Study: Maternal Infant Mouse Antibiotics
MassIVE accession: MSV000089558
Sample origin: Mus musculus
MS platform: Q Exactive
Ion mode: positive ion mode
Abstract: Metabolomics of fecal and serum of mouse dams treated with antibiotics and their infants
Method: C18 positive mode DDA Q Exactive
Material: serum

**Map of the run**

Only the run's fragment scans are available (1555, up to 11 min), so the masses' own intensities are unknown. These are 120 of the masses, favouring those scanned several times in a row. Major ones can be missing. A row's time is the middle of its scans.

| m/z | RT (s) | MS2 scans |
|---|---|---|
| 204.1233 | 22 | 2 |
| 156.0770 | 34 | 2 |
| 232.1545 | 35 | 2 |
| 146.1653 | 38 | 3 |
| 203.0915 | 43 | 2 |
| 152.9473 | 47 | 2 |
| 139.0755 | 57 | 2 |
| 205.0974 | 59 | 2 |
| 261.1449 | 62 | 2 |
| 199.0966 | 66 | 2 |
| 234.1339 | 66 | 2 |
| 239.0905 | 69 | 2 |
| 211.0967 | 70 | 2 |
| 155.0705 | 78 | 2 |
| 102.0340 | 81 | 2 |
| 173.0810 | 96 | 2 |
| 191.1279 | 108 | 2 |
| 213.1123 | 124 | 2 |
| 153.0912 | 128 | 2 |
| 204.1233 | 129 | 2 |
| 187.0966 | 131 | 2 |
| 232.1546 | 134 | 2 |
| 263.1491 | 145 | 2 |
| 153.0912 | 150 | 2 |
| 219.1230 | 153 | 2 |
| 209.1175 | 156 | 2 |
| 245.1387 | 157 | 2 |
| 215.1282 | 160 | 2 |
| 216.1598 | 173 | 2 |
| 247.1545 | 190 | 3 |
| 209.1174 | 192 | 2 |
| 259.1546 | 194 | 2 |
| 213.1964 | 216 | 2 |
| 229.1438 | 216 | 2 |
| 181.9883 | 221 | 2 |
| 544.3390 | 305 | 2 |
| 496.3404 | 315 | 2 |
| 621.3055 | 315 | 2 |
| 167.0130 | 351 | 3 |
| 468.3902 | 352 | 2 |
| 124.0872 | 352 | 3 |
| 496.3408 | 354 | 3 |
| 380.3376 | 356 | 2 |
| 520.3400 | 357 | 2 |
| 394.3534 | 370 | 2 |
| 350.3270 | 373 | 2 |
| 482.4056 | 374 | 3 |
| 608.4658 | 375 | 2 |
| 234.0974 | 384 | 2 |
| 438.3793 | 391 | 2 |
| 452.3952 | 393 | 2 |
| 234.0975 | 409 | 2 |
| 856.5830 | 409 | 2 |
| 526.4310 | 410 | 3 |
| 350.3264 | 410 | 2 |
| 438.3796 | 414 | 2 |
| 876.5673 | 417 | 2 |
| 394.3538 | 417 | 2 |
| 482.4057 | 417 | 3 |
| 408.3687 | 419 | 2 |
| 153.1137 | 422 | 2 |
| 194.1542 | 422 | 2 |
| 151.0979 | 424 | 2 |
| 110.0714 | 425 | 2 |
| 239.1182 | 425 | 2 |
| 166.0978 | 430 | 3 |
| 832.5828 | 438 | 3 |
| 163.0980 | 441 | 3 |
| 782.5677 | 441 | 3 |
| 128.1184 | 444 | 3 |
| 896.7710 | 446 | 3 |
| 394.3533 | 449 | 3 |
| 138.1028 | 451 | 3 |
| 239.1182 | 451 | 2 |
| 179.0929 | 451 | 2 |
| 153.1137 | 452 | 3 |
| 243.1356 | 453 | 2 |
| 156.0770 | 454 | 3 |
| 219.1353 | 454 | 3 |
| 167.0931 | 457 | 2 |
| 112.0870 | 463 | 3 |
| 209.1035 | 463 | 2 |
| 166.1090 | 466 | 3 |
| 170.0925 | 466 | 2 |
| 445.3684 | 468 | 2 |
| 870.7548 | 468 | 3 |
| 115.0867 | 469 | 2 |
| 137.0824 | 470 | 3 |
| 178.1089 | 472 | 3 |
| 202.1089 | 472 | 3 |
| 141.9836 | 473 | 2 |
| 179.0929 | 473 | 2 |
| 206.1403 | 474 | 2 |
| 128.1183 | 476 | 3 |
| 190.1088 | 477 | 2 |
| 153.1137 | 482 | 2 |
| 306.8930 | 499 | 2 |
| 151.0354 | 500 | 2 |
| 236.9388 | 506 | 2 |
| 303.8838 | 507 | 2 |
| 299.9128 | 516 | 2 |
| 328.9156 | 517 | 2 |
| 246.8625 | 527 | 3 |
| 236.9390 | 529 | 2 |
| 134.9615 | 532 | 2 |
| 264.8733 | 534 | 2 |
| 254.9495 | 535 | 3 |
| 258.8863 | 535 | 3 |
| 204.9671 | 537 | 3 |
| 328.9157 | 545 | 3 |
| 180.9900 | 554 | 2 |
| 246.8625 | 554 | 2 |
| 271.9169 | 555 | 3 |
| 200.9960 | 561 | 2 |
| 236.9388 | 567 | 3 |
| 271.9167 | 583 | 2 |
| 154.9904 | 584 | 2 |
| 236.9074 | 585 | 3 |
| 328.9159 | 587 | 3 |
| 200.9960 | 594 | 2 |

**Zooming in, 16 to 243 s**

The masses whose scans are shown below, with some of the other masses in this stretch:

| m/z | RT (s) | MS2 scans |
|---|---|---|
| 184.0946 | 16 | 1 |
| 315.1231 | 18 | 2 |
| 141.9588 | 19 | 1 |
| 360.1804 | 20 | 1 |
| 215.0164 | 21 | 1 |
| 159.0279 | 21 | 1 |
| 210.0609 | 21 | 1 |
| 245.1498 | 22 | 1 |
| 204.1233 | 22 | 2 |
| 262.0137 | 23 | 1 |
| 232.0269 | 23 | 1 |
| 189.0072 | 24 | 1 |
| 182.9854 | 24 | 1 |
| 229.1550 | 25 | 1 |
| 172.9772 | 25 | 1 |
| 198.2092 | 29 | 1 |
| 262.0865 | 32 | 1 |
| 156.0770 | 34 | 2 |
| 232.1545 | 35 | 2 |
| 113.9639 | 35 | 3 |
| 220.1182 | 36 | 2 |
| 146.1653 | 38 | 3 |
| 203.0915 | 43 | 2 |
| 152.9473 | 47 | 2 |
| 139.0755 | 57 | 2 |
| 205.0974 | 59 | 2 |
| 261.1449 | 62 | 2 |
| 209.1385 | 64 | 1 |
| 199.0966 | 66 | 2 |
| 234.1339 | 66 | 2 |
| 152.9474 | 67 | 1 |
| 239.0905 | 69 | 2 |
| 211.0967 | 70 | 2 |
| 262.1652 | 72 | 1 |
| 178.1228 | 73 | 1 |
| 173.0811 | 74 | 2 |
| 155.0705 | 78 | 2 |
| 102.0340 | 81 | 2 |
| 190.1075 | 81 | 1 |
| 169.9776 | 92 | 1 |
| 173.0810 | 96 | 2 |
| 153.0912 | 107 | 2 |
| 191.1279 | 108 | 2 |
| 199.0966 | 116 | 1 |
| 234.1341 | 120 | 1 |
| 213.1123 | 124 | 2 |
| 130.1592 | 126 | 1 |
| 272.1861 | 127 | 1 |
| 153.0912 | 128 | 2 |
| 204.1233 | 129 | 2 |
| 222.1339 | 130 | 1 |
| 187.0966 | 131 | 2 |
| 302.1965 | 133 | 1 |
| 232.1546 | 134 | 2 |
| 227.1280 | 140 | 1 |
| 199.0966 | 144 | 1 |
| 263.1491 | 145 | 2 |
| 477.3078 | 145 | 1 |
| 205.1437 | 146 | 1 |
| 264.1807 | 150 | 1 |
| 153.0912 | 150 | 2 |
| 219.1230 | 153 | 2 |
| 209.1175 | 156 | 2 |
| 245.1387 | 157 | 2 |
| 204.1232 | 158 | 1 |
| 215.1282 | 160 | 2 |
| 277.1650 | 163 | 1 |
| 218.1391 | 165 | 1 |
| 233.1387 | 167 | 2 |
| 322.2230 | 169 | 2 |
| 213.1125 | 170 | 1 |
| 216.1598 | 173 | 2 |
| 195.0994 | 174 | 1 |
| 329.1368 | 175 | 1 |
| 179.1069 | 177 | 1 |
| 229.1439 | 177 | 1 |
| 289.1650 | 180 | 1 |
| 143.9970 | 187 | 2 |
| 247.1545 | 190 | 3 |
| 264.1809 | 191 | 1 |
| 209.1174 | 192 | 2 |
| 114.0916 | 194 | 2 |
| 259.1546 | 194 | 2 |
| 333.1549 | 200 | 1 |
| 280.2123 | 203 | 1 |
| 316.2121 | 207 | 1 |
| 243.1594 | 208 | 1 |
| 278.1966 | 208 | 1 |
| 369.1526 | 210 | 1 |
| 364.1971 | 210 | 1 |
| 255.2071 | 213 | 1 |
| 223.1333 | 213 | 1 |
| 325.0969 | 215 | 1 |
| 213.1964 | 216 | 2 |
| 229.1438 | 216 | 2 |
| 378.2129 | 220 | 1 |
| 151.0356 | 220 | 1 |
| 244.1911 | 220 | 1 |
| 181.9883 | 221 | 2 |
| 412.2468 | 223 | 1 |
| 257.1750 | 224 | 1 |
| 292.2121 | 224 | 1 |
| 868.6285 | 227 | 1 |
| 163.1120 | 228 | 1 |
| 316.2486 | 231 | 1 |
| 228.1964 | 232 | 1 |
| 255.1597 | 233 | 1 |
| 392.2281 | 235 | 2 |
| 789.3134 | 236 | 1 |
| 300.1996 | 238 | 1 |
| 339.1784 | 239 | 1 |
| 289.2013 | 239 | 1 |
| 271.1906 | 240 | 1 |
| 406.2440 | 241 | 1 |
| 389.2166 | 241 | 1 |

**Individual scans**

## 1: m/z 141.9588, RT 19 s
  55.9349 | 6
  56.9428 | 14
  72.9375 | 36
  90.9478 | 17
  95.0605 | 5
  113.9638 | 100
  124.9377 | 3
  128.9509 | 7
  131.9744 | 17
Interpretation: Likely inorganic or metal-containing ion.

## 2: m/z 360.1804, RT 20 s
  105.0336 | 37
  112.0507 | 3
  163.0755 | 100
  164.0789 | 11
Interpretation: Tentatively Di(propylene glycol) dibenzoate, CC(COCC(C)OC(=O)c1ccccc1)OC(=O)c1ccccc1 (C20H22O5, [M+NH4]+). Class: Benzene and substituted derivatives.
Fragment ions:
163.0755: C10H11O2+
105.0336: C7H5O+
Possible structures for C20H22O5 [M+NH4]+ (probability):
Di(propylene glycol) dibenzoate, CC(COCC(C)OC(=O)c1ccccc1)OC(=O)c1ccccc1 (0.63)
2-(2-benzoyloxypropoxy)propyl benzoate, CC(COC(=O)c1ccccc1)OCC(C)OC(=O)c1ccccc1 (0.14)
2-(1-benzoyloxypropan-2-yloxy)propyl benzoate, CC(COC(=O)c1ccccc1)OC(C)COC(=O)c1ccccc1 (0.06)
3-(3-benzoyloxypropoxy)propyl benzoate, O=C(OCCCOCCCOC(=O)c1ccccc1)c1ccccc1 (0.04)
something else (0.13)

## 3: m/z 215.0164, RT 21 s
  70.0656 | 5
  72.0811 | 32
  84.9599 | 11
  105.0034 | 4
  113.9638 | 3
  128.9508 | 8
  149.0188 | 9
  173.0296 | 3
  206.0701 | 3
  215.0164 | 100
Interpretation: No annotation.

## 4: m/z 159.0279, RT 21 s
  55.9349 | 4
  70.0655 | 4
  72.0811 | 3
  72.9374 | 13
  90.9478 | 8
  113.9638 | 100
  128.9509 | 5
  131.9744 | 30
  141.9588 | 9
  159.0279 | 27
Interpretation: Likely inorganic or metal-containing ion.

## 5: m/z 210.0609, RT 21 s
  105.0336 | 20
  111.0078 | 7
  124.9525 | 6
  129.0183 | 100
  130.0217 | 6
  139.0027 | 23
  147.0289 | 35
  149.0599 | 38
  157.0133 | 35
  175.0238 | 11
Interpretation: [M+NH4]+ of C6H8O7, probably Citric acid, O=C(O)CC(O)(CC(=O)O)C(=O)O. Class: Carboxylic acids and derivatives.
Fragment ions:
175.0238: C6H7O6+ loss of H2O + NH3
157.0133: C6H5O5+ loss of 2 H2O + NH3
147.0289: C5H7O5+ loss of CH5NO2
129.0183: C5H5O4+
111.0078: C5H3O3+
Possible structures for C6H8O7 [M+NH4]+ (probability):
Citric acid, O=C(O)CC(O)(CC(=O)O)C(=O)O (0.72)
2-(dioxiran-3-ylmethyl)-2-hydroxybutanedioic acid, O=C(O)CC(O)(CC1OO1)C(=O)O (0.11)
2-[(3R)-3,5,5-trihydroxy-2-oxooxolan-3-yl]acetic acid, O=C(O)CC1(O)CC(O)(O)OC1=O (0.04)
2-(1-hydroperoxyethenyl)-2-hydroxybutanedioic acid, C=C(OO)C(O)(CC(=O)O)C(=O)O (0.04)
something else (0.09)

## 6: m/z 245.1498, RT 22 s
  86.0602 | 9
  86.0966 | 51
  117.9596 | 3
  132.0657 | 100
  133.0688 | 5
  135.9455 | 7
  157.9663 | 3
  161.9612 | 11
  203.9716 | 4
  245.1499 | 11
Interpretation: C11H21N2O4+; most likely C11H20N2O4 as [M+H]+. No structure assigned. This scan alone may not settle the call.
Fragment ions:
245.1499: C11H21N2O4+ (precursor)
132.0657: C5H10NO3+
86.0966: C5H12N+
86.0602: C4H8NO+
Possible structures for C11H20N2O4 [M+H]+ (probability):
CC(C)C(=O)NCC(=O)NC(C(=O)O)C(C)C (in silico) (0.06)
2-[[2-(butanoylamino)acetyl]amino]-3-methylbutanoic acid, CCCC(=O)NCC(=O)NC(C(=O)O)C(C)C (0.04)
something else (0.90)

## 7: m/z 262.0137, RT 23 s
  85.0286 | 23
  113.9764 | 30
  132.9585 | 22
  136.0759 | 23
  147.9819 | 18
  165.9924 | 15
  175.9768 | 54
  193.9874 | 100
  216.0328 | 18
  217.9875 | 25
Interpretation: Likely inorganic or metal-containing ion.

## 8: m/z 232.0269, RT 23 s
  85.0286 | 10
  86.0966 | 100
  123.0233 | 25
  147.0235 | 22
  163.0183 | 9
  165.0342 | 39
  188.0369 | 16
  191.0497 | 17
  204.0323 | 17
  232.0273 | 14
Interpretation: Neutral losses: CO to 204.0323, CO2 to 188.0369. Fragments with one fitting formula: 85.0286 C4H5O2+.

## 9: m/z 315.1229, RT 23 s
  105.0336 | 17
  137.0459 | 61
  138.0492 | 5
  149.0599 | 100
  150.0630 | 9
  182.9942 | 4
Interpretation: [M+H]+ of C18H18O5, probably Diethylene glycol dibenzoate, O=C(OCCOCCOC(=O)c1ccccc1)c1ccccc1. Class: Benzene and substituted derivatives. This scan alone may not settle the call.
Fragment ions:
149.0599: C9H9O2+
105.0336: C7H5O+ benzoyl
Possible structures for C18H18O5 [M+H]+ (probability):
Diethylene glycol dibenzoate, O=C(OCCOCCOC(=O)c1ccccc1)c1ccccc1 (0.81)
something else (0.19)

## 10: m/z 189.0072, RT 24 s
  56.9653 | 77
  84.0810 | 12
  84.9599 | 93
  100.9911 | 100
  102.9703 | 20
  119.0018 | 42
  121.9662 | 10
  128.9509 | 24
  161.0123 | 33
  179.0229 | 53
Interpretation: Reads as calcium adduct ion (CaC5H9O5+).

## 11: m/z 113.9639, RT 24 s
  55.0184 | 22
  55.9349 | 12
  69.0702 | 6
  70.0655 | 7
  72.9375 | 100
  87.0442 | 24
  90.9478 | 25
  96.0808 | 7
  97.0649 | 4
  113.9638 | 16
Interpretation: Reads as iron adduct ion (FeC2H4NO+).

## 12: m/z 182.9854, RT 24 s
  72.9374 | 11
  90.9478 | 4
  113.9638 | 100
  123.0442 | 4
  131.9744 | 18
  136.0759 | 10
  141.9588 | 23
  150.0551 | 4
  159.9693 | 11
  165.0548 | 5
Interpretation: Likely inorganic or metal-containing ion.

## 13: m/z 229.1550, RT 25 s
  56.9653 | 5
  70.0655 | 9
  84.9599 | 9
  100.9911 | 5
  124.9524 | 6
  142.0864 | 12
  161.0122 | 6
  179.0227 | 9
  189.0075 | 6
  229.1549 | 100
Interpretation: Tentative composition C11H21N2O3+. This scan alone may not settle the call.

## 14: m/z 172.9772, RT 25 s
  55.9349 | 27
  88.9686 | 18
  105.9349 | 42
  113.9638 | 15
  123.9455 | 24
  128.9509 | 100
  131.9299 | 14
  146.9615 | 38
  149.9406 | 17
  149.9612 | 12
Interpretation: Likely inorganic or metal-containing ion.

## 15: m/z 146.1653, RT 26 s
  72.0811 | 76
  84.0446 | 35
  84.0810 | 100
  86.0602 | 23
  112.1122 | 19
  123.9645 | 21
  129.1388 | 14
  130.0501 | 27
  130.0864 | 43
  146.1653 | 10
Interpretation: The ion is C7H20N3+. Much of the strong signal is not assigned to this ion.

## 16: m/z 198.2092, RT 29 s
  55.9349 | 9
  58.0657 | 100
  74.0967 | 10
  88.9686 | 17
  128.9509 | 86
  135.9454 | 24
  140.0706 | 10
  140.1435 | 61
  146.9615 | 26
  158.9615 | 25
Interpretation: Fragments with one fitting formula: 140.1435 C9H18N+.

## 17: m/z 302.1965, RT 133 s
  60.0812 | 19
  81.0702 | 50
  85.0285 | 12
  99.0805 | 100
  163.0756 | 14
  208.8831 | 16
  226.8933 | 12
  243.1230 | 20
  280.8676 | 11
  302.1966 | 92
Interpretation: C15H28NO5+; most likely C15H27NO5 as [M+H]+. No structure assigned.
Fragment ions:
302.1966: C15H28NO5+ (precursor)
243.1230: C12H19O5+ loss of C3H9N
163.0756: C10H11O2+
99.0805: C6H11O+
85.0285: C4H5O2+
81.0702: C6H9+
60.0812: C3H10N+
Possible structures for C15H27NO5 [M+H]+ (probability):
CC1CCCC(CC(=O)OC(CC(=O)[O-])C[N+](C)(C)C)O1 (in silico) (0.12)
CCC1CCC(CC(=O)OC(CC(=O)[O-])C[N+](C)(C)C)O1 (in silico) (0.03)
something else (0.85)

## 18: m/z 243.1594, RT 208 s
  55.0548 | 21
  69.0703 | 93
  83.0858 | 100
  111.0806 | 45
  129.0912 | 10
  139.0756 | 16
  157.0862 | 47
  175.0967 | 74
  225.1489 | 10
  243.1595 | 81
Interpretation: The ion is C13H23O4+.
Fragment ions:
243.1595: C13H23O4+ (precursor)
225.1489: C13H21O3+ loss of H2O
175.0967: C8H15O4+ loss of C5H8
157.0862: C8H13O3+ loss of C5H10O
139.0756: C8H11O2+
129.0912: C7H13O2+
111.0806: C7H11O+
83.0858: C6H11+
69.0703: C5H9+
55.0548: C4H7+

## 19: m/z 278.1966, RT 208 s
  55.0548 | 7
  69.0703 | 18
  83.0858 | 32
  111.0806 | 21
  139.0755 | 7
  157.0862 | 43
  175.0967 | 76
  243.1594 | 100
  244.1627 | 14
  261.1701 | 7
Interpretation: C13H28NO5+; most likely C13H24O5 as [M+NH4]+. No structure assigned. Class: Hydroxy acids and derivatives.
Fragment ions:
261.1701: C13H25O5+ loss of NH3
243.1594: C13H23O4+ loss of H2O + NH3
175.0967: C8H15O4+
139.0755: C8H11O2+
111.0806: C7H11O+
83.0858: C6H11+
69.0703: C5H9+
55.0548: C4H7+
Possible structures for C13H24O5 [M+NH4]+ (probability):
CC(C)(CO)COC(=O)CCCCCCC(=O)O (in silico) (0.17)
8-(5-hydroxypentoxy)-8-oxooctanoic acid, O=C(O)CCCCCCC(=O)OCCCCCO (0.08)
something else (0.75)

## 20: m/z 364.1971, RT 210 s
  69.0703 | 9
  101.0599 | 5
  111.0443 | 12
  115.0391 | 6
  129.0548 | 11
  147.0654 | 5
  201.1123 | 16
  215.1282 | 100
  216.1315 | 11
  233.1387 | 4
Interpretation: C16H30NO8+; most likely C16H26O8 as [M+NH4]+. No structure assigned. Class: Carboxylic acids and derivatives.
Fragment ions:
215.1282: C11H19O4+
201.1123: C10H17O4+
147.0654: C6H11O4+
129.0548: C6H9O3+
115.0391: C5H7O3+
111.0443: C6H7O2+
101.0599: C5H9O2+
69.0703: C5H9+

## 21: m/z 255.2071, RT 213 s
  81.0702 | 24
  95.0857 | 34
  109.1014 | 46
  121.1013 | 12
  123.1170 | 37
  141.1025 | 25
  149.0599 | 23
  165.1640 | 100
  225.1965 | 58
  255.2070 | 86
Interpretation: The ion is C14H27N2O2+.
Fragment ions:
255.2070: C14H27N2O2+ (precursor)
225.1965: C13H25N2O+ loss of CH2O
165.1640: C12H21+ loss of C2H6N2O2
141.1025: C7H13N2O+
123.1170: C9H15+
121.1013: C9H13+
109.1014: C8H13+
95.0857: C7H11+
81.0702: C6H9+

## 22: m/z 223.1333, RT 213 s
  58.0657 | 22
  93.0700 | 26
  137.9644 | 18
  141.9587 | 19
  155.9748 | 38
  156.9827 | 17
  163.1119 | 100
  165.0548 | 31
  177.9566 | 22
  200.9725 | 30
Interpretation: The ion is C13H19O3+.
Fragment ions:
165.0548: C9H9O3+ loss of C4H10
163.1119: C11H15O+ loss of C2H4O2
93.0700: C7H9+
Possible structures for C13H18O3 [M+H]+ (probability):
COC(=O)C12CCCCC1=CC(=O)CC2C (0.13)
C=C1CCCCC2(C(=O)OC)CCC1C2=O (0.04)
something else (0.83)

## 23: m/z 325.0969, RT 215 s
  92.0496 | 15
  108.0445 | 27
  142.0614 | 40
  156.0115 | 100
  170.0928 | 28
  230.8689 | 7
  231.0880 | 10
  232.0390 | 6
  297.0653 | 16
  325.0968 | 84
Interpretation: C13H17N4O4S+; most likely C13H16N4O4S as [M+H]+. No structure assigned. Class: Benzene and substituted derivatives.
Fragment ions:
325.0968: C13H17N4O4S+ (precursor)
297.0653: C11H13N4O4S+ loss of C2H4
232.0390: C7H10N3O4S+ loss of C6H7N
231.0880: C11H11N4O2+ loss of C2H6O2S
170.0928: C7H12N3O2+
156.0115: C6H6NO2S+
142.0614: C5H8N3O2+
108.0445: C6H6NO+
92.0496: C6H6N+
Possible structures for C13H16N4O4S [M+H]+ (probability):
CCOc1nc(NS(=O)(=O)c2ccc(N)cc2)cc(OC)n1 (in silico) (0.09)
CCOc1cc(NS(=O)(=O)c2ccc(N)cc2)nc(OC)n1 (in silico) (0.05)
CCOc1cc(OC)nc(NS(=O)(=O)c2ccc(N)cc2)n1 (in silico) (0.03)
something else (0.83)

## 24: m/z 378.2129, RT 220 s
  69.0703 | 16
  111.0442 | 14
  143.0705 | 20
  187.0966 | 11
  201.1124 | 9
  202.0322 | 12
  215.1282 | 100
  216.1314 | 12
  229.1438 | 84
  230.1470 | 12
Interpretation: C17H32NO8+; most likely C17H28O8 as [M+NH4]+. No structure assigned. Class: Carboxylic acids and derivatives.
Fragment ions:
229.1438: C12H21O4+
215.1282: C11H19O4+
201.1124: C10H17O4+
187.0966: C9H15O4+
143.0705: C7H11O3+
111.0442: C6H7O2+
69.0703: C5H9+

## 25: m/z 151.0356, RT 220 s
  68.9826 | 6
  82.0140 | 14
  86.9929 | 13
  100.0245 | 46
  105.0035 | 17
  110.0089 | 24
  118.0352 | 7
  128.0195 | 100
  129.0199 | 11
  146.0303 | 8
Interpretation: Reads as magnesium adduct ion (MgC5H7N2O2+).

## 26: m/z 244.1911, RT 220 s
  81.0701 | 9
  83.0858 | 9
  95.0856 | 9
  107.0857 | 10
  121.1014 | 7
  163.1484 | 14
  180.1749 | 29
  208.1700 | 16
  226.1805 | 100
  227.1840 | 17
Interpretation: C13H26NO3+; most likely C13H25NO3 as [M+H]+. No structure assigned. Class: Fatty Acyls.
Fragment ions:
226.1805: C13H24NO2+ loss of H2O
208.1700: C13H22NO+ loss of 2 H2O
180.1749: C12H22N+ loss of CH2O2 + H2O
163.1484: C12H19+
121.1014: C9H13+
107.0857: C8H11+
95.0856: C7H11+
83.0858: C6H11+
81.0701: C6H9+
Possible structures for C13H25NO3 [M+H]+ (probability):
13-amino-13-oxotridecanoic acid, NC(=O)CCCCCCCCCCCC(=O)O (in silico) (0.21)
something else (0.79)

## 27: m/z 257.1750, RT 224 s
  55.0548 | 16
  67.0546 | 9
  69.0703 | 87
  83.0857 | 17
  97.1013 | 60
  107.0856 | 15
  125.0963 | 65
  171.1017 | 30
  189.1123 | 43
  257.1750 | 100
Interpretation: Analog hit: Azelaic acid | O=C(O)CCCCCCCC(=O)O | [M+H]+ | delta +68.0626 | +C5H8. Likely C14H24O4, observed as [M+H]+. The link is tentative.
Fragment ions:
257.1750: C14H25O4+ (precursor)
189.1123: C9H17O4+ loss of C5H8
171.1017: C9H15O3+ loss of C5H10O
125.0963: C8H13O+
107.0856: C8H11+
97.1013: C7H13+
83.0857: C6H11+
69.0703: C5H9+
67.0546: C5H7+
55.0548: C4H7+

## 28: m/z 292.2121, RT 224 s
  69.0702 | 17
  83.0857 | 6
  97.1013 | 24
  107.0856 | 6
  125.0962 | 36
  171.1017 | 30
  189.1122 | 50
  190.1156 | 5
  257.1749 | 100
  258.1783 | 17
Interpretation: Tentatively neopentyl glycol azelate, CC(C)(CO)COC(=O)CCCCCCCC(=O)O (C14H26O5, [M+NH4]+). Class: Hydroxy acids and derivatives.
Fragment ions:
257.1749: C14H25O4+ loss of H2O + NH3
189.1122: C9H17O4+
125.0962: C8H13O+
107.0856: C8H11+
97.1013: C7H13+
83.0857: C6H11+
69.0702: C5H9+
Possible structures for C14H26O5 [M+NH4]+ (probability):
neopentyl glycol azelate, CC(C)(CO)COC(=O)CCCCCCCC(=O)O (0.54)
9-(5-hydroxypentoxy)-9-oxononanoic acid, O=C(O)CCCCCCCC(=O)OCCCCCO (0.04)
something else (0.42)

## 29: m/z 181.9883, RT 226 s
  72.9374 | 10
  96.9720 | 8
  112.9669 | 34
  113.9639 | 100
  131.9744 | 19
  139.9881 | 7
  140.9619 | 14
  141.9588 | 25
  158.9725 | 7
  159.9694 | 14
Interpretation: Likely inorganic or metal-containing ion.

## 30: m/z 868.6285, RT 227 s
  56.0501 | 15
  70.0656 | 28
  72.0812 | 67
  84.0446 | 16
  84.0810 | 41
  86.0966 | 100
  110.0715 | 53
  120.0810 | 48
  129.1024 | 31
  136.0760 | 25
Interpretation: Fragments with one fitting formula: 136.0760 C8H10NO+, 129.1024 C6H13N2O+, 120.0810 C8H10N+, 110.0715 C5H8N3+, 86.0966 C5H12N+, 84.0810 C5H10N+, 84.0446 C4H6NO+, 72.0812 C4H10N+, 70.0656 C4H8N+. Often a marker: 136.0760 (tyrosine immonium), 120.0810 (phenylalanine immonium), 110.0715 (histidine immonium); isomers are possible.

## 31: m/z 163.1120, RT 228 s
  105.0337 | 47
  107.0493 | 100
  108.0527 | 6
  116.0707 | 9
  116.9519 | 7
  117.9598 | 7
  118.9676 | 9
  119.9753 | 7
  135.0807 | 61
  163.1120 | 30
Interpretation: The ion is C11H15O+. This scan alone may not settle the call.
Fragment ions:
163.1120: C11H15O+ (precursor)
135.0807: C9H11O+ loss of C2H4
107.0493: C7H7O+ loss of C4H8
105.0337: C7H5O+ loss of C4H10

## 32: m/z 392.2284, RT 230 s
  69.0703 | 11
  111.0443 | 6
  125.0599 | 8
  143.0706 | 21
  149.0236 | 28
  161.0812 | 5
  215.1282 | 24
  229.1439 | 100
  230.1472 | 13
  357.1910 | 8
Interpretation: C18H34NO8+; most likely C18H30O8 as [M+NH4]+. No structure assigned. Class: Carboxylic acids and derivatives.
Fragment ions:
357.1910: C18H29O7+ loss of H2O + NH3
229.1439: C12H21O4+
215.1282: C11H19O4+
161.0812: C7H13O4+
149.0236: C8H5O3+
143.0706: C7H11O3+
125.0599: C7H9O2+
111.0443: C6H7O2+
69.0703: C5H9+
Possible structures for C18H30O8 [M+NH4]+ (probability):
CC(C)(COC(=O)CCCCCC(=O)O)COC(=O)CCCCC(=O)O (in silico) (0.17)
CC(CCOC(=O)CCCCC(=O)O)CCOC(=O)CCCCC(=O)O (0.03)
something else (0.80)

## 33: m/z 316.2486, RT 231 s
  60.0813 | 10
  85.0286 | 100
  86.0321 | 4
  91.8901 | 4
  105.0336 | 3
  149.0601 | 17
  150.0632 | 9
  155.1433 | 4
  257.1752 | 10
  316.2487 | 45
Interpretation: [M+H]+ of CAR 10:0, C17H33NO4 (rule-based lipid annotation).
Fragment ions:
316.2487: C17H34NO4+ (precursor)
257.1752: C14H25O4+ loss of C3H9N
149.0601: C9H9O2+
85.0286: C4H5O2+
60.0813: C3H10N+

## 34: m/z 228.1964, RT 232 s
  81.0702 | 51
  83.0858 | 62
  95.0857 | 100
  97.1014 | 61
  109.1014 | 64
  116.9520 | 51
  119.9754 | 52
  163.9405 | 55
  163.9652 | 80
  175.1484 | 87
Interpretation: The ion is C13H26NO2+.
Fragment ions:
175.1484: C13H19+ loss of 2 H2O + NH3
109.1014: C8H13+
97.1014: C7H13+
95.0857: C7H11+
83.0858: C6H11+
81.0702: C6H9+

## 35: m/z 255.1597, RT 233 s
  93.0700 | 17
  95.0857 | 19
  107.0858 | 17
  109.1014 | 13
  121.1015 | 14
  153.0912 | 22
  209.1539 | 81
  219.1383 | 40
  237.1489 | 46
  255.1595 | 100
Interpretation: C14H23O4+; most likely C14H22O4 as [M+H]+. No structure assigned.
Fragment ions:
255.1595: C14H23O4+ (precursor)
237.1489: C14H21O3+ loss of H2O
219.1383: C14H19O2+ loss of 2 H2O
209.1539: C13H21O2+ loss of CH2O2
153.0912: C9H13O2+
121.1015: C9H13+
109.1014: C8H13+
107.0858: C8H11+
95.0857: C7H11+
93.0700: C7H9+
Possible structures for C14H22O4 [M+H]+ (probability):
4-methyl-2-octyl-5-oxo-2H-furan-3-carboxylic acid, CCCCCCCCC1OC(=O)C(C)=C1C(=O)O (0.19)
something else (0.81)

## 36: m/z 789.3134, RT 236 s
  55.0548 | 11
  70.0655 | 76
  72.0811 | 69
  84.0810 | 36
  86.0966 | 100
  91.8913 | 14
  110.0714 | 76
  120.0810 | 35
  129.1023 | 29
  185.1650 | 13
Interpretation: Fragments with one fitting formula: 129.1023 C6H13N2O+, 120.0810 C8H10N+, 110.0714 C5H8N3+, 86.0966 C5H12N+, 84.0810 C5H10N+, 72.0811 C4H10N+, 70.0655 C4H8N+, 55.0548 C4H7+. Often a marker: 120.0810 (phenylalanine immonium), 110.0714 (histidine immonium), 84.0810 (lysine or pipecolate immonium); isomers are possible.

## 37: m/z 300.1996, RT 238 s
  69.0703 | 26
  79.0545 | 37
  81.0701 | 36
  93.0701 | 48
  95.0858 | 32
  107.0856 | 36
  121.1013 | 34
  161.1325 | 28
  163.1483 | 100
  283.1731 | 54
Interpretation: The ion is C16H30NO2S+.
Fragment ions:
283.1731: C16H27O2S+ loss of NH3
163.1483: C12H19+
161.1325: C12H17+
121.1013: C9H13+
107.0856: C8H11+
95.0858: C7H11+
93.0701: C7H9+
81.0701: C6H9+
79.0545: C6H7+
69.0703: C5H9+

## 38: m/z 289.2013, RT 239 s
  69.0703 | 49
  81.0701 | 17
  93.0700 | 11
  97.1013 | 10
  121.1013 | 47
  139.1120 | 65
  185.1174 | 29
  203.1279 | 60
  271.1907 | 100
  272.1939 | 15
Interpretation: Tentatively neopentyl glycol sebacate, CC(C)(CO)COC(=O)CCCCCCCCC(=O)O (C15H28O5, [M+H]+).
Fragment ions:
271.1907: C15H27O4+ loss of H2O
203.1279: C10H19O4+ loss of C5H10O
185.1174: C10H17O3+
139.1120: C9H15O+
121.1013: C9H13+
97.1013: C7H13+
93.0700: C7H9+
81.0701: C6H9+
69.0703: C5H9+
Possible structures for C15H28O5 [M+H]+ (probability):
neopentyl glycol sebacate, CC(C)(CO)COC(=O)CCCCCCCCC(=O)O (0.51)
10-(5-hydroxypentoxy)-10-oxodecanoic acid, O=C(O)CCCCCCCCC(=O)OCCCCCO (0.04)
10-(4-hydroxypentoxy)-10-oxodecanoic acid, CC(O)CCCOC(=O)CCCCCCCCC(=O)O (0.04)
something else (0.41)

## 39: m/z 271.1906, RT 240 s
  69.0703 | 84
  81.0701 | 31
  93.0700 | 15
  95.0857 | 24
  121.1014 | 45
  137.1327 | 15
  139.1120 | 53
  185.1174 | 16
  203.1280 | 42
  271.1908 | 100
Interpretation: Comes out with scan 38, and together they fit one molecule, C15H28O5, as [M+H]+ there and [M+H-H2O]+ here. So this ion is probably C15H27O4+.
Fragment ions:
271.1908: C15H27O4+ (precursor)
203.1280: C10H19O4+ loss of C5H8
185.1174: C10H17O3+ loss of C5H10O
139.1120: C9H15O+
137.1327: C10H17+
121.1014: C9H13+
95.0857: C7H11+
93.0700: C7H9+
81.0701: C6H9+
69.0703: C5H9+

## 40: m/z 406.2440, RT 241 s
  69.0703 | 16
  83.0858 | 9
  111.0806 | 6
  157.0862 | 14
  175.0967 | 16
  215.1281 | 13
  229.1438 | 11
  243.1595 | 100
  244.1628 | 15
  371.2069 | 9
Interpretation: C19H36NO8+; most likely C19H32O8 as [M+NH4]+. No structure assigned. Class: Carboxylic acids and derivatives.
Fragment ions:
371.2069: C19H31O7+ loss of H2O + NH3
243.1595: C13H23O4+
229.1438: C12H21O4+
215.1281: C11H19O4+
175.0967: C8H15O4+
157.0862: C8H13O3+
111.0806: C7H11O+
83.0858: C6H11+
69.0703: C5H9+

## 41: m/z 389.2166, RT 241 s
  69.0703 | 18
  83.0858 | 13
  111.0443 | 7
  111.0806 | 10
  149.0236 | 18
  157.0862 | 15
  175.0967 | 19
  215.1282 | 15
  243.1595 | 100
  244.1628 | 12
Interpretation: Comes out with scan 40, and the two masses fit one molecule, C19H32O8, as [M+NH4]+ there and [M+H]+ here. That would make the ion C19H33O8+.
Fragment ions:
243.1595: C13H23O4+
215.1282: C11H19O4+
175.0967: C8H15O4+
157.0862: C8H13O3+
149.0236: C8H5O3+
111.0806: C7H11O+
111.0443: C6H7O2+
83.0858: C6H11+
69.0703: C5H9+

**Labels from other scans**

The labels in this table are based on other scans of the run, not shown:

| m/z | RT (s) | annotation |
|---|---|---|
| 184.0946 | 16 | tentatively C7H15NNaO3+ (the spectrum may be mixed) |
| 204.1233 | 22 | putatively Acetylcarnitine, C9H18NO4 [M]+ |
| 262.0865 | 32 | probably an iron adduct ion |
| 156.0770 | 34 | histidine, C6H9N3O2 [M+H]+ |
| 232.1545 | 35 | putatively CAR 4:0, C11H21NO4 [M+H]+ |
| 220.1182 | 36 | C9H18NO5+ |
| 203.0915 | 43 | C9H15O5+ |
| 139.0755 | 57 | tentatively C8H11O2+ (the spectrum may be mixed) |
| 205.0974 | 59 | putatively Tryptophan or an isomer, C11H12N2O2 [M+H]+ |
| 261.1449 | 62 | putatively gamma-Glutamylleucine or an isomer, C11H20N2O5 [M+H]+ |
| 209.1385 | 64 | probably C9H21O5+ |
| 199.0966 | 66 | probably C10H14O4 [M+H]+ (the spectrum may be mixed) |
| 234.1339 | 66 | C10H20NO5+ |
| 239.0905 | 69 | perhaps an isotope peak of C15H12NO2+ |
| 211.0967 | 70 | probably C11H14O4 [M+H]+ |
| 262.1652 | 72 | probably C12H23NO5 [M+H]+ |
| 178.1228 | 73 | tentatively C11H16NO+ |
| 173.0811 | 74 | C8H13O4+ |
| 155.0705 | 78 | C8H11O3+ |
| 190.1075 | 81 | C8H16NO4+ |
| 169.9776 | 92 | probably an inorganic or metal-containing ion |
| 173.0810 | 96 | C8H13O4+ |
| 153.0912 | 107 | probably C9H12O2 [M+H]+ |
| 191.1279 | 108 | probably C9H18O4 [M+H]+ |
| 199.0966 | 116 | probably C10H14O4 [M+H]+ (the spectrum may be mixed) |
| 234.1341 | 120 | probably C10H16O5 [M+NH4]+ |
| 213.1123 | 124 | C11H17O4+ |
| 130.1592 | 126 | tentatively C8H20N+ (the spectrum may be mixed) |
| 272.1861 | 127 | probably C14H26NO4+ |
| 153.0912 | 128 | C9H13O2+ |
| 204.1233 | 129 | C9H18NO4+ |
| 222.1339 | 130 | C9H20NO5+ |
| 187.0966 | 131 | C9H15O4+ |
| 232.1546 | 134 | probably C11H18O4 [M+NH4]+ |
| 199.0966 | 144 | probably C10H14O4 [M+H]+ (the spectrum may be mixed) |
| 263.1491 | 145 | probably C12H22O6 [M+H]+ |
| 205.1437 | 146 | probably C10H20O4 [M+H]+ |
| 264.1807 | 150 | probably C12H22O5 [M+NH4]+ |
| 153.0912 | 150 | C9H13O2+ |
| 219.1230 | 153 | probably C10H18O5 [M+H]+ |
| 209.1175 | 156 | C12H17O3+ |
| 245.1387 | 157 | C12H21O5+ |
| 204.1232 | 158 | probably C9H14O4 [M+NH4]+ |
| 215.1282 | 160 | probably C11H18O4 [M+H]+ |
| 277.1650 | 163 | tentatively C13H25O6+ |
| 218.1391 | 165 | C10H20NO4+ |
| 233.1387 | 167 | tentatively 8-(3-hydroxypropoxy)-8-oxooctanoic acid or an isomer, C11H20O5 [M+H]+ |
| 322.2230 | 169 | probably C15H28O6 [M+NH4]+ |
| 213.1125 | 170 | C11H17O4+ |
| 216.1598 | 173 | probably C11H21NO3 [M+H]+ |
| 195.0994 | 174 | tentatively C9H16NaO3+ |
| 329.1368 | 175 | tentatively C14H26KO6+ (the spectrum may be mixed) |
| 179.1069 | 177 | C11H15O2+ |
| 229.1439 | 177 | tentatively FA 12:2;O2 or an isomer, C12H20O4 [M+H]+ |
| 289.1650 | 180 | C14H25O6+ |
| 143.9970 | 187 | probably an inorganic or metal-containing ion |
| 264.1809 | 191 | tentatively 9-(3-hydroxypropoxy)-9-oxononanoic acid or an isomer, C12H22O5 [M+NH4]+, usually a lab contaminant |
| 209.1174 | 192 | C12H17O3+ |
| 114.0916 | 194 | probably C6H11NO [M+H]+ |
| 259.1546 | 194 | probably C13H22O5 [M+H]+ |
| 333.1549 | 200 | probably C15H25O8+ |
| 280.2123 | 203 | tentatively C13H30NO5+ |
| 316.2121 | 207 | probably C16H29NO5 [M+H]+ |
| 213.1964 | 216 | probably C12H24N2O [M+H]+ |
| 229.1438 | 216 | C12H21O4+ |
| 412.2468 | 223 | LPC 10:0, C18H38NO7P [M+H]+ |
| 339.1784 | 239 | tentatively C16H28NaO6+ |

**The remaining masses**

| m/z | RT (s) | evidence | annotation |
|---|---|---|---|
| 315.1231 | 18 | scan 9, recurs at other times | likely Diethylene glycol dibenzoate, C18H18O5 [M+H]+, usually a lab contaminant (perhaps background, or a peak's tail) |
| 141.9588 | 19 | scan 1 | probably an inorganic or metal-containing ion |
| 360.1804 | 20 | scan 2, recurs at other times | tentatively Di(propylene glycol) dibenzoate, C20H22O5 [M+NH4]+, usually a lab contaminant (perhaps background, or a peak's tail) |
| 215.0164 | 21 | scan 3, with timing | probably [M+Na]+ of the molecule that gives 210.0609 (likely Citric acid) |
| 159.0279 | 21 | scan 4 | probably an inorganic or metal-containing ion |
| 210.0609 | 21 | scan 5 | likely Citric acid, C6H8O7 [M+NH4]+ |
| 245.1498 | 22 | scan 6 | probably C11H20N2O4 [M+H]+ |
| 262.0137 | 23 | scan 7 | probably an inorganic or metal-containing ion |
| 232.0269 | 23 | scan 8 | no label |
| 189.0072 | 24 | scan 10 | probably a calcium adduct ion |
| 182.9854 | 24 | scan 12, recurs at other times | probably an inorganic or metal-containing ion (perhaps background, or a peak's tail) |
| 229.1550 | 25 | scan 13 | tentatively C11H21N2O3+ |
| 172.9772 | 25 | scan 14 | probably an inorganic or metal-containing ion |
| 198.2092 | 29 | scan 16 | no label |
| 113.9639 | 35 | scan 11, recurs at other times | probably an iron adduct ion (perhaps background, or a peak's tail) |
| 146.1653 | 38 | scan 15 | probably C7H20N3+ (the spectrum may be mixed) |
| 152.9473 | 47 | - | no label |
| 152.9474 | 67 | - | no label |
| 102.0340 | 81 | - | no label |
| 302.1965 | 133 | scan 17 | probably C15H27NO5 [M+H]+ |
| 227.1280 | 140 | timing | probably [M+H-2H2O]+ of the molecule that gives 263.1491 (C12H22O6) |
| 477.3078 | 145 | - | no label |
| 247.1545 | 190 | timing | probably [M+H]+ of the molecule that gives 264.1809 (tentatively 9-(3-hydroxypropoxy)-9-oxononanoic acid or an isomer), usually a lab contaminant |
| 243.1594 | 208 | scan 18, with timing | probably [M+H-H2O]+ of the molecule that gives 278.1966 (C13H24O5) |
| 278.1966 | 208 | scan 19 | probably C13H24O5 [M+NH4]+ |
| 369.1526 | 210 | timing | probably [M+Na]+ of the molecule that gives 364.1971 (C16H26O8) |
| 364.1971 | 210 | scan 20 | probably C16H26O8 [M+NH4]+ |
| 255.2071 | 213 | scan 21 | C14H27N2O2+ |
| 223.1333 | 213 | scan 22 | C13H19O3+ |
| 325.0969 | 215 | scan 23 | probably C13H16N4O4S [M+H]+ |
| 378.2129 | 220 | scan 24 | probably C17H28O8 [M+NH4]+ |
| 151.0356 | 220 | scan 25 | probably a magnesium adduct ion |
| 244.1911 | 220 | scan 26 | probably C13H25NO3 [M+H]+ |
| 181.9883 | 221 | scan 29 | probably an inorganic or metal-containing ion |
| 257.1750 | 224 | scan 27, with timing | probably [M+H-H2O]+ of the molecule that gives 292.2121 (tentatively neopentyl glycol azelate), usually a lab contaminant |
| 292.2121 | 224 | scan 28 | tentatively neopentyl glycol azelate, C14H26O5 [M+NH4]+, usually a lab contaminant |
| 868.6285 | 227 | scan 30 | no label |
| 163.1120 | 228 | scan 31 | probably C11H15O+ |
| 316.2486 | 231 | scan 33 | CAR 10:0, C17H33NO4 [M+H]+ |
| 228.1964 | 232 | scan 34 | C13H26NO2+ |
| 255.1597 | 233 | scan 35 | probably C14H22O4 [M+H]+ |
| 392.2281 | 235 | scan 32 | probably C18H30O8 [M+NH4]+ |
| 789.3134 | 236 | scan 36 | no label |
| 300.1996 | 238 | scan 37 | C16H30NO2S+ |
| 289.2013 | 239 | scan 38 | tentatively neopentyl glycol sebacate, C15H28O5 [M+H]+, usually a lab contaminant |
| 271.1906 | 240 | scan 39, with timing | probably [M+H-H2O]+ of the molecule that gives 289.2013 (tentatively neopentyl glycol sebacate), usually a lab contaminant |
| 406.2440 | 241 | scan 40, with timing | probably [M+NH4]+ of the molecule that gives 389.2166 (C19H32O8) |
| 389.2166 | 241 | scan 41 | probably C19H32O8 [M+H]+ |

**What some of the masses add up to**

- At 21 s, 2 masses probably come from one molecule, likely Citric acid (C6H8O7): 210.0609 [M+NH4]+ and 215.0164 [M+Na]+.
- At 145 s, 2 masses probably come from one molecule, C12H22O6: 263.1491 [M+H]+ and 227.1280 [M+H-2H2O]+.
- At 191 s, 2 masses probably come from one molecule, tentatively 9-(3-hydroxypropoxy)-9-oxononanoic acid or an isomer (C12H22O5), usually a lab contaminant: 264.1809 [M+NH4]+ and 247.1545 [M+H]+.
- At 208 s, 2 masses probably come from one molecule, C13H24O5: 278.1966 [M+NH4]+ and 243.1594 [M+H-H2O]+.
- At 210 s, 2 masses probably come from one molecule, C16H26O8: 364.1971 [M+NH4]+ and 369.1526 [M+Na]+.
- At 224 s, 2 masses probably come from one molecule, tentatively neopentyl glycol azelate (C14H26O5), usually a lab contaminant: 292.2121 [M+NH4]+ and 257.1750 [M+H-H2O]+.
- At 239 s, 2 masses probably come from one molecule, tentatively neopentyl glycol sebacate (C15H28O5), usually a lab contaminant: 289.2013 [M+H]+ and 271.1906 [M+H-H2O]+.
- At 241 s, 2 masses probably come from one molecule, C19H32O8: 389.2166 [M+H]+ and 406.2440 [M+NH4]+.